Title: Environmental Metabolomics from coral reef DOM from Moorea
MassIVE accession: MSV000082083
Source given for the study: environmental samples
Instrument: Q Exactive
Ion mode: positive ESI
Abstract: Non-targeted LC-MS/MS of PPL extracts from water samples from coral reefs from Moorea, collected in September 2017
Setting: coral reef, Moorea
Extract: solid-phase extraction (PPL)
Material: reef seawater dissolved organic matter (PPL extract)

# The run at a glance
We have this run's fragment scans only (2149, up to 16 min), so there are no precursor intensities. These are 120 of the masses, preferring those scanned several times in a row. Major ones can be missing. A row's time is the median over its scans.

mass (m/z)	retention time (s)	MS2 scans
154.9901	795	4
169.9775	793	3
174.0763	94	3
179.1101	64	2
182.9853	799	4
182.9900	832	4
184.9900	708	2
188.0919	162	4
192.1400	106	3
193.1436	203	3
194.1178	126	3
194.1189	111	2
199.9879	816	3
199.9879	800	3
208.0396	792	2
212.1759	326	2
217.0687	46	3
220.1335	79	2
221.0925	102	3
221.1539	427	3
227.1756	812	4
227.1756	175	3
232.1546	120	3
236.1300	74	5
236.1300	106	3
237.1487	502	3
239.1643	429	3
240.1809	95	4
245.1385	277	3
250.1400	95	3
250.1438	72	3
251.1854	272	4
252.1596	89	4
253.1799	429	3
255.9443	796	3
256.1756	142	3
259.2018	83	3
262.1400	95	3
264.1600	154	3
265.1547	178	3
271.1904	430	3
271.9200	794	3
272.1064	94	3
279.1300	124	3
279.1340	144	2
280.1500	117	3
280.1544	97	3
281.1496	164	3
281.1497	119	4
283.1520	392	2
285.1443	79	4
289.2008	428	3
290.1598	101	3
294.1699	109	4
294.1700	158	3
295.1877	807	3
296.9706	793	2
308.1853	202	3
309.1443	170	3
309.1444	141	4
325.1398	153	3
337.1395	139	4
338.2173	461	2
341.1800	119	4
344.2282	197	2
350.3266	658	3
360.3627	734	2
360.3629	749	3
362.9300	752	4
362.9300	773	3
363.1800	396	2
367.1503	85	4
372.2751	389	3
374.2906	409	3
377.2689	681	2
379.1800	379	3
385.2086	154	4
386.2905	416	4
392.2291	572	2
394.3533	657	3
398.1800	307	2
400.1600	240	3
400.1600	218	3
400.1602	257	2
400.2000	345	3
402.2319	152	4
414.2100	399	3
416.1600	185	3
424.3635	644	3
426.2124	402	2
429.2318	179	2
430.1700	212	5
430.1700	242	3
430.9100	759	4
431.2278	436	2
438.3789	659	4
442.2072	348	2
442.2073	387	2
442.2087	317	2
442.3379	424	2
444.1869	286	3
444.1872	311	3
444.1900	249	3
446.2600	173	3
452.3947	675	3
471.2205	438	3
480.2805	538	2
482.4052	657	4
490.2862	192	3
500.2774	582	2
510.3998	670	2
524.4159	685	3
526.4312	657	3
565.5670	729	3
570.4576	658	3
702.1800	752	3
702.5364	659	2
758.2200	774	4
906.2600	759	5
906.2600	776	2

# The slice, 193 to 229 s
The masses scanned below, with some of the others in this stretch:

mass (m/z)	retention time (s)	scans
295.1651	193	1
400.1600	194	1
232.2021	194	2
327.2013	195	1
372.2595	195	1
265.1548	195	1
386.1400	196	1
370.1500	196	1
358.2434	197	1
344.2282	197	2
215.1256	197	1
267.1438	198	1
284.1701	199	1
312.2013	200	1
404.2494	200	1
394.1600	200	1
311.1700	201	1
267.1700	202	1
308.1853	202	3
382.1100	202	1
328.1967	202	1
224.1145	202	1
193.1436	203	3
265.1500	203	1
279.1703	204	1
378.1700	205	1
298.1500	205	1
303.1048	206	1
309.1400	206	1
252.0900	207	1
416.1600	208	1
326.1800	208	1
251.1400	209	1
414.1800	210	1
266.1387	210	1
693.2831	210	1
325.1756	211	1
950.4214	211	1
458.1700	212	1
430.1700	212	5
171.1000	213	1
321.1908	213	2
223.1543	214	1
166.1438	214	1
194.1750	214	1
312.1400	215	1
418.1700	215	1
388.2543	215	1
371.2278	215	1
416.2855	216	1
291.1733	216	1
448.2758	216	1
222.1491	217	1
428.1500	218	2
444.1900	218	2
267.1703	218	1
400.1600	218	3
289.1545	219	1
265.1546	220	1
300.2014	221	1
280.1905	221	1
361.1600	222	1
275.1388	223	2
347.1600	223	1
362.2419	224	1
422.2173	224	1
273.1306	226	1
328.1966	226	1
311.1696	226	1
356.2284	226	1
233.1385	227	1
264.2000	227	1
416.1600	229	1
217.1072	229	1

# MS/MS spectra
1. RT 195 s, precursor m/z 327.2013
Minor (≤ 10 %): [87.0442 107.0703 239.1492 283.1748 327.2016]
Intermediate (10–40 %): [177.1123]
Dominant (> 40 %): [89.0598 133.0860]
Composition C14H31O8+; not identified further. (p = 1.00). Class: Organooxygen compounds.
Peak formulas, by exact mass:
- 89.0598 C4H9O2+
- 133.0860 C6H13O3+
- 177.1123 C8H17O4+
- 327.2016 C14H31O8+ (precursor)

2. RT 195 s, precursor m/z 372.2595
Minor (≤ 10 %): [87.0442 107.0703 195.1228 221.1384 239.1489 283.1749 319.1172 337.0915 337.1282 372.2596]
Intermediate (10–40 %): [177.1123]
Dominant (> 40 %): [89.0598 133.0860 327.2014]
Likely formula C16H34O8 ([M+NH4]+, ion C16H38NO8+). (p = 0.96). Class: Organooxygen compounds.
Peak formulas, by exact mass:
- 89.0598 C4H9O2+
- 133.0860 C6H13O3+
- 177.1123 C8H17O4+
- 239.1489 C10H23O6+
- 283.1749 C12H27O7+ loss of C4H11NO
- 327.2014 C14H31O8+ loss of C2H7N
- 372.2596 C16H38NO8+ (precursor)
Possible structures for C16H34O8 [M+NH4]+ (probability):
- 20% CCOCCOCCOCCOCCOCCOCCOCCO
- 80% something else

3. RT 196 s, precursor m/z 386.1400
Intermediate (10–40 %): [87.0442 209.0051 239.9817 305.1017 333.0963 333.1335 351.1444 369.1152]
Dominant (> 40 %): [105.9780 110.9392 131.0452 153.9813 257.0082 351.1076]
Fragments with one fitting formula: 87.0442 C4H7O2+.

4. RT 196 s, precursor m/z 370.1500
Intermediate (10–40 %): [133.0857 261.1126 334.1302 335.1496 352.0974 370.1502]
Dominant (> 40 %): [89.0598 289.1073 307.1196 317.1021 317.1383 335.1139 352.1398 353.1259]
Composition C17H24NO8+; not identified further. (p = 1.00).
Peak formulas, by exact mass:
- 89.0598 C4H9O2+
- 133.0857 C6H13O3+
- 261.1126 C15H17O4+
- 289.1073 C16H17O5+
- 317.1021 C17H17O6+ loss of 2 H2O + NH3
- 352.1398 C17H22NO7+ loss of H2O
- 370.1502 C17H24NO8+ (precursor)

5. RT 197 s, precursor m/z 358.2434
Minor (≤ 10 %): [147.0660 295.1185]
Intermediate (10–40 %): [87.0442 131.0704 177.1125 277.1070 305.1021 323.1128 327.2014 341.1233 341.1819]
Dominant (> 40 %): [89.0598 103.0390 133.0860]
Tentative composition C15H36NO8+. (p = 0.53).
Peak formulas, by exact mass:
- 87.0442 C4H7O2+
- 89.0598 C4H9O2+
- 103.0390 C4H7O3+
- 131.0704 C6H11O3+
- 133.0860 C6H13O3+
- 147.0660 C6H11O4+
- 177.1125 C8H17O4+
- 327.2014 C14H31O8+ loss of CH5N

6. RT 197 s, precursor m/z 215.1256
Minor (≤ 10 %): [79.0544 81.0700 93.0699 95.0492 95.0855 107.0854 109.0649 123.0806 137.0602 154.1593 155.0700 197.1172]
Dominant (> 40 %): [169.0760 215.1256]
Composition C9H20NaO4+; not identified further. This ion alone may not settle the call.

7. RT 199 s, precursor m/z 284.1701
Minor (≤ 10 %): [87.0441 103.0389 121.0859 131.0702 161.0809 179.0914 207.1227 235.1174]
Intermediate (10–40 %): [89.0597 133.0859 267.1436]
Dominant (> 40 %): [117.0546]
[M+NH4]+ of C11H22O7; best candidate, uncertain: COC(=O)COCCOCCOCCOCCO. (p = 0.69). Class: Carboxylic acids and derivatives.
Peak formulas, by exact mass:
- 89.0597 C4H9O2+
- 117.0546 C5H9O3+
- 133.0859 C6H13O3+
- 267.1436 C11H23O7+ loss of NH3
Possible structures for C11H22O7 [M+NH4]+ (probability):
- 69% COC(=O)COCCOCCOCCOCCO
- 31% something else

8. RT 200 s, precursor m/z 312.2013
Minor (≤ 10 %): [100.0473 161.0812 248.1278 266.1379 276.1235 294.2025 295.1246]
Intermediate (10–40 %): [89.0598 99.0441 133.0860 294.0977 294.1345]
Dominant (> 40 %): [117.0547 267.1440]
Likely formula C13H26O7 ([M+NH4]+, ion C13H30NO7+). (p = 0.76).
Peak formulas, by exact mass:
- 89.0598 C4H9O2+
- 99.0441 C5H7O2+
- 117.0547 C5H9O3+
- 133.0860 C6H13O3+
- 161.0812 C7H13O4+
- 267.1440 C11H23O7+ loss of C2H7N

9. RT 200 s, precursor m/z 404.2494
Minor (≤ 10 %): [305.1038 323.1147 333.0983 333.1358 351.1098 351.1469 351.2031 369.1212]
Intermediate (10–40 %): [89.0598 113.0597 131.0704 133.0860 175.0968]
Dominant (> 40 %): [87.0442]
Tentative composition C16H38NO10+. This ion alone may not settle the call. (p = 0.85).
Peak formulas, by exact mass:
- 87.0442 C4H7O2+
- 89.0598 C4H9O2+
- 113.0597 C6H9O2+
- 131.0704 C6H11O3+
- 133.0860 C6H13O3+
- 175.0968 C8H15O4+

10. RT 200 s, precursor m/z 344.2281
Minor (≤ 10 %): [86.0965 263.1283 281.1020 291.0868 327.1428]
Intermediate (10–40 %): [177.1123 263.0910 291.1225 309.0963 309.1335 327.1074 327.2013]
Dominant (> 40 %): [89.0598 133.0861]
Likely heptaethylene glycol, OCCOCCOCCOCCOCCOCCOCCO or a close isomer (C14H30O8, [M+NH4]+). (p = 0.90).
Peak formulas, by exact mass:
- 89.0598 C4H9O2+
- 133.0861 C6H13O3+
- 177.1123 C8H17O4+
- 327.2013 C14H31O8+ loss of NH3
Possible structures for C14H30O8 [M+NH4]+ (probability):
- 15% heptaethylene glycol, OCCOCCOCCOCCOCCOCCOCCO
- 85% something else

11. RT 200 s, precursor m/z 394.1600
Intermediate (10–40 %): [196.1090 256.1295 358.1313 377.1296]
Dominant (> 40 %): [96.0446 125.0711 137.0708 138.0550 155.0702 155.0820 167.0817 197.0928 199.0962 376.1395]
Candidate ion formulas, none certain: C18H24N3O7+, score 0.36. Fragments with one fitting formula: 167.0817 C8H11N2O2+, 155.0820 C7H11N2O2+, 155.0702 C8H11O3+, 138.0550 C7H8NO2+, 137.0708 C7H9N2O+, 125.0711 C6H9N2O+, 96.0446 C5H6NO+.

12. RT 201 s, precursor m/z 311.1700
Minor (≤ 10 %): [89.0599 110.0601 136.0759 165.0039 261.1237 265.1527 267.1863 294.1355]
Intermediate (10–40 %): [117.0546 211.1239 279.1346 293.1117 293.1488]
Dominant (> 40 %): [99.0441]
Candidate ion formulas, none certain: C13H27O8+, score 0.10. Fragments with one fitting formula: 136.0759 C8H10NO+, 117.0546 C5H9O3+, 110.0601 C6H8NO+, 99.0441 C5H7O2+, 89.0599 C4H9O2+.

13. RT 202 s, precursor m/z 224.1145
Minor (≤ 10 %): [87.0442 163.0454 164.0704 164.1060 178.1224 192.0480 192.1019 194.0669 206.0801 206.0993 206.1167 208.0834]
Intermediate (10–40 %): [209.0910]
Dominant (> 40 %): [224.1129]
Likely formula C9H13N5O2 ([M+H]+, ion C9H14N5O2+). (p = 0.75).
Peak formulas, by exact mass:
- 87.0442 C4H7O2+
- 194.0669 C7H8N5O2+ loss of C2H6
- 206.0801 C9H10N4O2+•
- 208.0834 C8H10N5O2+ loss of CH4
- 209.0910 C8H11N5O2+•
- 224.1129 C9H14N5O2+ (precursor)

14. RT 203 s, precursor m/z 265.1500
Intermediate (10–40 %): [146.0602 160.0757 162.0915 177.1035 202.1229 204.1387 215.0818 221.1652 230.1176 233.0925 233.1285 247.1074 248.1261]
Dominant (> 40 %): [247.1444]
Unassigned.

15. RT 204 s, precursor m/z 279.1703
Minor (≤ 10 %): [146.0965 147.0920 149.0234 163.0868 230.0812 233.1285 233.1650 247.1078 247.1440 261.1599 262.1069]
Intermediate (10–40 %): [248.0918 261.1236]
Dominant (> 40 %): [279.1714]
Precursor loses H2O to 261.1599, CH4O to 247.1440, CH2O2 to 233.1650, C2H6O to 233.1285. Fragments with one fitting formula: 147.0920 C9H11N2+, 146.0965 C10H12N+.

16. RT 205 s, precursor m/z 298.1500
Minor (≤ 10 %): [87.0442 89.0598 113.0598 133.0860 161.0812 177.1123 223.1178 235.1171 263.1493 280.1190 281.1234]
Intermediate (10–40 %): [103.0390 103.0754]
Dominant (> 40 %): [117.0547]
[M+NH4]+ of C11H20O8; best candidate, uncertain: COC(=O)COCCOCCOCCOCC(=O)O. (p = 0.57).
Peak formulas, by exact mass:
- 87.0442 C4H7O2+
- 89.0598 C4H9O2+
- 103.0390 C4H7O3+
- 103.0754 C5H11O2+
- 113.0598 C6H9O2+
- 117.0547 C5H9O3+
- 133.0860 C6H13O3+
- 161.0812 C7H13O4+
- 177.1123 C8H17O4+
- 223.1178 C9H19O6+ loss of C2H5NO2
Possible structures for C11H20O8 [M+NH4]+ (probability):
- 57% COC(=O)COCCOCCOCCOCC(=O)O
- 43% something else

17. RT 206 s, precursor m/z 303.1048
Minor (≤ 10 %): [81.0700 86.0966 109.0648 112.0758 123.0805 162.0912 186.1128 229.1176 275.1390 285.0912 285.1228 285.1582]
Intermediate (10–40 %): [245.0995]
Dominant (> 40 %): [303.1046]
Elutes with scan 16, and the two masses fit one molecule, C11H20O8, as [M+NH4]+ there and [M+Na]+ here. Going by this scan only: Fragments with one fitting formula: 123.0805 C8H11O+, 112.0758 C6H10NO+, 109.0648 C7H9O+, 86.0966 C5H12N+, 81.0700 C6H9+.

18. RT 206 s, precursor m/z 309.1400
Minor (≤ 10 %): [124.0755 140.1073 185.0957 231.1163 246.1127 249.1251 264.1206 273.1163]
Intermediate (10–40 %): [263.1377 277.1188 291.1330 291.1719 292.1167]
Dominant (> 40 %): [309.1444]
Likely calcium adduct ion: CaC10H27N3O3S+. (p = 0.53)

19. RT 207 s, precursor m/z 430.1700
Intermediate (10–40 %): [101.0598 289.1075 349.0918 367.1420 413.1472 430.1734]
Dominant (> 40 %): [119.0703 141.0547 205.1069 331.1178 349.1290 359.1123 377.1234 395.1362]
Composition C19H28NO10+; not identified further. (p = 1.00).
Peak formulas, by exact mass:
- 101.0598 C5H9O2+
- 119.0703 C5H11O3+
- 141.0547 C7H9O3+
- 205.1069 C9H17O5+
- 289.1075 C16H17O5+
- 331.1178 C18H19O6+
- 349.0918 C17H17O8+
- 349.1290 C18H21O7+
- 359.1123 C19H19O7+
- 377.1234 C19H21O8+ loss of 2 H2O + NH3
- 430.1734 C19H28NO10+ (precursor)

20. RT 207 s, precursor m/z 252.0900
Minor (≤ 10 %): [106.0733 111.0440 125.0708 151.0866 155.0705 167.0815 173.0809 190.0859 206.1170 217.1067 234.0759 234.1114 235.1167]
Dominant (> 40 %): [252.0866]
Fragments with one fitting formula: 173.0809 C8H13O4+, 151.0866 C8H11N2O+, 125.0708 C6H9N2O+.

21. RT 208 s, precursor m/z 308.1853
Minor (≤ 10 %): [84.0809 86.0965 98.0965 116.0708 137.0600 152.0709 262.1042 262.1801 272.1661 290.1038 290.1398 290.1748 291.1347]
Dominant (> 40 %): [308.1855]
Tentative composition C17H26NO4+. (p = 0.54).
Peak formulas, by exact mass:
- 84.0809 C5H10N+
- 86.0965 C5H12N+
- 98.0965 C6H12N+
- 116.0708 C5H10NO2+
- 137.0600 C8H9O2+
- 152.0709 C8H10NO2+
- 262.1801 C16H24NO2+ loss of CH2O2
- 290.1748 C17H24NO3+ loss of H2O
- 308.1855 C17H26NO4+ (precursor)

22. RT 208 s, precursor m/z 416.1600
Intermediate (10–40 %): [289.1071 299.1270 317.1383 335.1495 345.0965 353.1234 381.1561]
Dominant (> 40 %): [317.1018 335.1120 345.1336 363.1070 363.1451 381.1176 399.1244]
No annotation.

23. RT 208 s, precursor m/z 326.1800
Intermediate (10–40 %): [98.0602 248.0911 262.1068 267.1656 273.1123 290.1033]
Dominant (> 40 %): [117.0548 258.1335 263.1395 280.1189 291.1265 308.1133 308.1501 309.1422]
Tentative composition C13H28NO8+. A better scan would help confirm this.

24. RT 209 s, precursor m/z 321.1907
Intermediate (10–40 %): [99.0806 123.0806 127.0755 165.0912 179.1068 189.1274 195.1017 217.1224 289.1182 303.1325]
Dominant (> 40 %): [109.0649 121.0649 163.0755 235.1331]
Candidate ion formulas, none certain: C15H29O7+, score 0.66. The first would be C15H28O7 as [M+H]+. Assuming C15H29O7+: assigned product ions: 235.1331 C14H19O3+, 217.1224 C14H17O2+, 189.1274 C13H17O+, 165.0912 C10H13O2+, 163.0755 C10H11O2+, 127.0755 C7H11O2+, 123.0806 C8H11O+, 121.0649 C8H9O+, 109.0649 C7H9O+, 99.0806 C6H11O+.

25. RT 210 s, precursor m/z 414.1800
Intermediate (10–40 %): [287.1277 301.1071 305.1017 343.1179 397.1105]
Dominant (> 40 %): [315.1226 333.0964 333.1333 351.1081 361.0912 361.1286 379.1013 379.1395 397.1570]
Likely metal adduct ion. (p = 0.75)

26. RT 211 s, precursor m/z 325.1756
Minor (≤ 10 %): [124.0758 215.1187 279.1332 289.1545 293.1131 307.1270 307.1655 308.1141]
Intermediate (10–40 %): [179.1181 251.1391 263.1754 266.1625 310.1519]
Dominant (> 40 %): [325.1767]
Tentative composition C16H25N2O5+. A better scan would help confirm this. (p = 0.89).
Peak formulas, by exact mass:
- 124.0758 C7H10NO+
- 179.1181 C10H15N2O+
- 215.1187 C13H15N2O+
- 251.1391 C13H19N2O3+ loss of C3H6O2
- 263.1754 C15H23N2O2+ loss of CH2O3
- 266.1625 C14H22N2O3+•
- 279.1332 C14H19N2O4+ loss of C2H6O
- 289.1545 C16H21N2O3+ loss of 2 H2O
- 307.1655 C16H23N2O4+ loss of H2O
- 310.1519 C15H22N2O5+•
- 325.1767 C16H25N2O5+ (precursor)

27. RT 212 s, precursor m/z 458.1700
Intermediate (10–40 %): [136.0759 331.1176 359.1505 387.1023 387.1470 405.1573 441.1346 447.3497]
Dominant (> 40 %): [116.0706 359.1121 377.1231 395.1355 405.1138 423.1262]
Fragments with one fitting formula: 136.0759 C8H10NO+, 116.0706 C5H10NO2+. Possible markers: 136.0759 (tyrosine immonium).

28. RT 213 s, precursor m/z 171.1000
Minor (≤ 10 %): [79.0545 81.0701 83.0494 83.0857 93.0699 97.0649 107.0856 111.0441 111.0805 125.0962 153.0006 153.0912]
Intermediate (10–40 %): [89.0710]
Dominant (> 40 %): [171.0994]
Fragments with one fitting formula: 153.0912 C9H13O2+, 125.0962 C8H13O+, 111.0805 C7H11O+, 111.0441 C6H7O2+, 107.0856 C8H11+, 97.0649 C6H9O+, 93.0699 C7H9+, 83.0857 C6H11+, 83.0494 C5H7O+, 81.0701 C6H9+, 79.0545 C6H7+.

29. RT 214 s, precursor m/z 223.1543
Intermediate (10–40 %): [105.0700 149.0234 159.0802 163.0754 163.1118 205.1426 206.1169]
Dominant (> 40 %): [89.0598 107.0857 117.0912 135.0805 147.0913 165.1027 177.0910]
Precursor loses H2O to 205.1426. Fragments with one fitting formula: 165.1027 C9H13N2O+, 117.0912 C6H13O2+, 89.0598 C4H9O2+. Possible markers: 89.0598 (polyethylene glycol unit).

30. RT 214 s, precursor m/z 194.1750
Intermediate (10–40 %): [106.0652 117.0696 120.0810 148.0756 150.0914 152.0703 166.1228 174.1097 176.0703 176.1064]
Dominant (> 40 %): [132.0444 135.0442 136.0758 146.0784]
Not annotated.

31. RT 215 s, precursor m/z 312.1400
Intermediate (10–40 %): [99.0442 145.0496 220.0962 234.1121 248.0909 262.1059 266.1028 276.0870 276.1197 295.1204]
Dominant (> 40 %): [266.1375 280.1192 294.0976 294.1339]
Likely calcium adduct ion: CaC10H28N2O4S+. (p = 0.59)

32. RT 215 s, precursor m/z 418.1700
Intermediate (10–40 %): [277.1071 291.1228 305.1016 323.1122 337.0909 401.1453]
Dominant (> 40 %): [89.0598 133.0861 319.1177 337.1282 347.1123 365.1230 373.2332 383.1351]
Composition C18H28NO10+; not identified further. (p = 0.99).
Peak formulas, by exact mass:
- 89.0598 C4H9O2+
- 133.0861 C6H13O3+
- 277.1071 C15H17O5+
- 291.1228 C16H19O5+
- 305.1016 C16H17O6+
- 319.1177 C17H19O6+
- 323.1122 C16H19O7+
- 337.1282 C17H21O7+
- 347.1123 C18H19O7+
- 365.1230 C18H21O8+ loss of 2 H2O + NH3
- 401.1453 C18H25O10+ loss of NH3

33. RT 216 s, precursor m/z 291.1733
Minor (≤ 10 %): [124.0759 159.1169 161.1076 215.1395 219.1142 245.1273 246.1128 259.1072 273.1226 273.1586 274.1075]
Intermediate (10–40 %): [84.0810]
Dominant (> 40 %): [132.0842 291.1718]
Likely formula C13H26N2O3S ([M+H]+, ion C13H27N2O3S+). (p = 0.84). Class: Carboxylic acids and derivatives. A better scan would help confirm this.
Peak formulas, by exact mass:
- 84.0810 C5H10N+
- 132.0842 C6H14NS+
- 291.1718 C13H27N2O3S+ (precursor)

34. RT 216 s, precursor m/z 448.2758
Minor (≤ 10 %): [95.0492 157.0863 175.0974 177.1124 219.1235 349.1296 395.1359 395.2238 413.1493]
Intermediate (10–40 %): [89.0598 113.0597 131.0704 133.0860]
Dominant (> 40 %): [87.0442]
Tentative composition C18H42NO11+. (p = 0.66).
Peak formulas, by exact mass:
- 87.0442 C4H7O2+
- 89.0598 C4H9O2+
- 95.0492 C6H7O+
- 113.0597 C6H9O2+
- 131.0704 C6H11O3+
- 133.0860 C6H13O3+
- 175.0974 C8H15O4+
- 219.1235 C10H19O5+

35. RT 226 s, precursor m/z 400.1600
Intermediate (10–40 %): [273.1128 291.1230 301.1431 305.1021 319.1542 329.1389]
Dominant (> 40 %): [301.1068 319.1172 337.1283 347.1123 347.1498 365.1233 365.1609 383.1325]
Composition C18H26NO9+; not identified further. (p = 1.00).
Peak formulas, by exact mass:
- 273.1128 C16H17O4+
- 291.1230 C16H19O5+
- 301.1068 C17H17O5+
- 305.1021 C16H17O6+
- 319.1172 C17H19O6+
- 337.1283 C17H21O7+ loss of CH5NO2
- 347.1123 C18H19O7+ loss of 2 H2O + NH3
- 365.1233 C18H21O8+ loss of H2O + NH3

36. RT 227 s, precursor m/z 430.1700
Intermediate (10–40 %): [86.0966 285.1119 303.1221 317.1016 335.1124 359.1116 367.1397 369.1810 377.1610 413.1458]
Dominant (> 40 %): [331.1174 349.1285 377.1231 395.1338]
Composition C19H28NO10+; not identified further. (p = 1.00).
Peak formulas, by exact mass:
- 285.1119 C17H17O4+
- 303.1221 C17H19O5+
- 317.1016 C17H17O6+
- 331.1174 C18H19O6+
- 335.1124 C17H19O7+
- 349.1285 C18H21O7+
- 367.1397 C18H23O8+ loss of CH5NO2
- 377.1231 C19H21O8+ loss of 2 H2O + NH3
- 395.1338 C19H23O9+ loss of H2O + NH3
- 413.1458 C19H25O10+ loss of NH3

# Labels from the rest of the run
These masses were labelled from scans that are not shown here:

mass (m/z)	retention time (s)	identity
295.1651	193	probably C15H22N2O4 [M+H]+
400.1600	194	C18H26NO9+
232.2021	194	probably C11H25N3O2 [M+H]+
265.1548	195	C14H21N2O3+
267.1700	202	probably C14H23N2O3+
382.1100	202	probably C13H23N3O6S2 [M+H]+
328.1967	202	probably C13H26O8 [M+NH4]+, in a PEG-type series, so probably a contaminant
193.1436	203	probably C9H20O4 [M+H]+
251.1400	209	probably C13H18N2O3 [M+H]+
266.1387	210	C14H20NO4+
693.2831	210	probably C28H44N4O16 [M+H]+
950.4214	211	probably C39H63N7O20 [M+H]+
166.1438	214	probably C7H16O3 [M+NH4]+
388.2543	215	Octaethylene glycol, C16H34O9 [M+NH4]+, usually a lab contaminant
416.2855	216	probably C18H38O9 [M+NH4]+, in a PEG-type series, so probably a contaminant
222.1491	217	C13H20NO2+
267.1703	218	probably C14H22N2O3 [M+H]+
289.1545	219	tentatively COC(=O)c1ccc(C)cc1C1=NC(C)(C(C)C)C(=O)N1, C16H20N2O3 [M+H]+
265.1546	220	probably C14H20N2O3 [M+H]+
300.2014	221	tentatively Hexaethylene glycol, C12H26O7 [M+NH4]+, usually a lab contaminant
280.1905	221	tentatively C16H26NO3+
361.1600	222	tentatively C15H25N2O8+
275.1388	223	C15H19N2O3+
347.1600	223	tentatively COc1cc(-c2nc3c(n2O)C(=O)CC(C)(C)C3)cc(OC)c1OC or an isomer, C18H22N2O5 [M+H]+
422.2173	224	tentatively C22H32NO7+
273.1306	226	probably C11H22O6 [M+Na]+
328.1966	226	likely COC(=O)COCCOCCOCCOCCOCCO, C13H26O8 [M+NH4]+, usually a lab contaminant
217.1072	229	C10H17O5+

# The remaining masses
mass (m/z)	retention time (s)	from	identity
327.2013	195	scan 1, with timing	probably [M+H]+ of the molecule that gives 344.2282 (likely heptaethylene glycol or an isomer), usually a lab contaminant
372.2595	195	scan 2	probably C16H34O8 [M+NH4]+, in a PEG-type series, so probably a contaminant
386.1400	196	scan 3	unlabelled
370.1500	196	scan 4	C17H24NO8+
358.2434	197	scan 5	tentatively C15H36NO8+
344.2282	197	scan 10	likely heptaethylene glycol or an isomer, C14H30O8 [M+NH4]+, usually a lab contaminant
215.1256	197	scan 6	probably C9H20NaO4+
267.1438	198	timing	probably [M+H]+ of the molecule that gives 284.1701 (tentatively COC(=O)COCCOCCOCCOCCO), usually a lab contaminant
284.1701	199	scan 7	tentatively COC(=O)COCCOCCOCCOCCO, C11H22O7 [M+NH4]+, usually a lab contaminant
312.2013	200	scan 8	probably C13H26O7 [M+NH4]+
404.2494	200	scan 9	tentatively C16H38NO10+
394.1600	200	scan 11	unlabelled
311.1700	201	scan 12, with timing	probably [M+H]+ of the molecule that gives 328.1967 (C13H26O8), in a PEG-type series, so probably a contaminant
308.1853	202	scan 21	tentatively C17H26NO4+
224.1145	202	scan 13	probably C9H13N5O2 [M+H]+
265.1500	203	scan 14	unlabelled
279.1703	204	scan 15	unlabelled
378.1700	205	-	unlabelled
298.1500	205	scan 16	tentatively COC(=O)COCCOCCOCCOCC(=O)O, C11H20O8 [M+NH4]+, usually a lab contaminant
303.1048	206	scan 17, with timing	probably [M+Na]+ of the molecule that gives 298.1500 (tentatively COC(=O)COCCOCCOCCOCC(=O)O), usually a lab contaminant
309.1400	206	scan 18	probably a calcium adduct ion
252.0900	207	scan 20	unlabelled
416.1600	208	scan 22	unlabelled
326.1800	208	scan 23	tentatively C13H28NO8+
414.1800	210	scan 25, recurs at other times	probably a metal adduct ion (perhaps background, or a peak's tail)
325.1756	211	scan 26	tentatively C16H25N2O5+
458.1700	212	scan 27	unlabelled
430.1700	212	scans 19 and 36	C19H28NO10+
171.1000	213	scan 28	unlabelled
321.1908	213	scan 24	unlabelled
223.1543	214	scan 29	unlabelled
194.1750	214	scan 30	unlabelled
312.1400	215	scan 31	probably a calcium adduct ion
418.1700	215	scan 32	C18H28NO10+
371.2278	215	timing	probably [M+H]+ of the molecule that gives 388.2543 (Octaethylene glycol), usually a lab contaminant
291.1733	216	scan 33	probably C13H26N2O3S [M+H]+
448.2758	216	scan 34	tentatively C18H42NO11+
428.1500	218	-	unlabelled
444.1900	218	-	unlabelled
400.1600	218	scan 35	C18H26NO9+
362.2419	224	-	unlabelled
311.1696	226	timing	probably [M+H]+ of the molecule that gives 328.1966 (likely COC(=O)COCCOCCOCCOCCOCCO), usually a lab contaminant
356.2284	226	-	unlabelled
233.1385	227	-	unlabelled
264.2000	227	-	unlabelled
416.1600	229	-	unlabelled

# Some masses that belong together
- At 197 s, 2 masses probably come from one molecule, likely heptaethylene glycol or an isomer (C14H30O8), usually a lab contaminant: 344.2282 [M+NH4]+ and 327.2013 [M+H]+.
- At 199 s, 2 masses probably come from one molecule, tentatively COC(=O)COCCOCCOCCOCCO (C11H22O7), usually a lab contaminant: 284.1701 [M+NH4]+ and 267.1438 [M+H]+.
- At 202 s, 2 masses probably come from one molecule, C13H26O8, in a PEG-type series, so probably a contaminant: 328.1967 [M+NH4]+ and 311.1700 [M+H]+.
- At 205 s, 2 masses probably come from one molecule, tentatively COC(=O)COCCOCCOCCOCC(=O)O (C11H20O8), usually a lab contaminant: 298.1500 [M+NH4]+ and 303.1048 [M+Na]+.
- At 215 s, 2 masses probably come from one molecule, Octaethylene glycol (C16H34O9), usually a lab contaminant: 388.2543 [M+NH4]+ and 371.2278 [M+H]+.
- At 226 s, 2 masses probably come from one molecule, likely COC(=O)COCCOCCOCCOCCOCCO (C13H26O8), usually a lab contaminant: 328.1966 [M+NH4]+ and 311.1696 [M+H]+.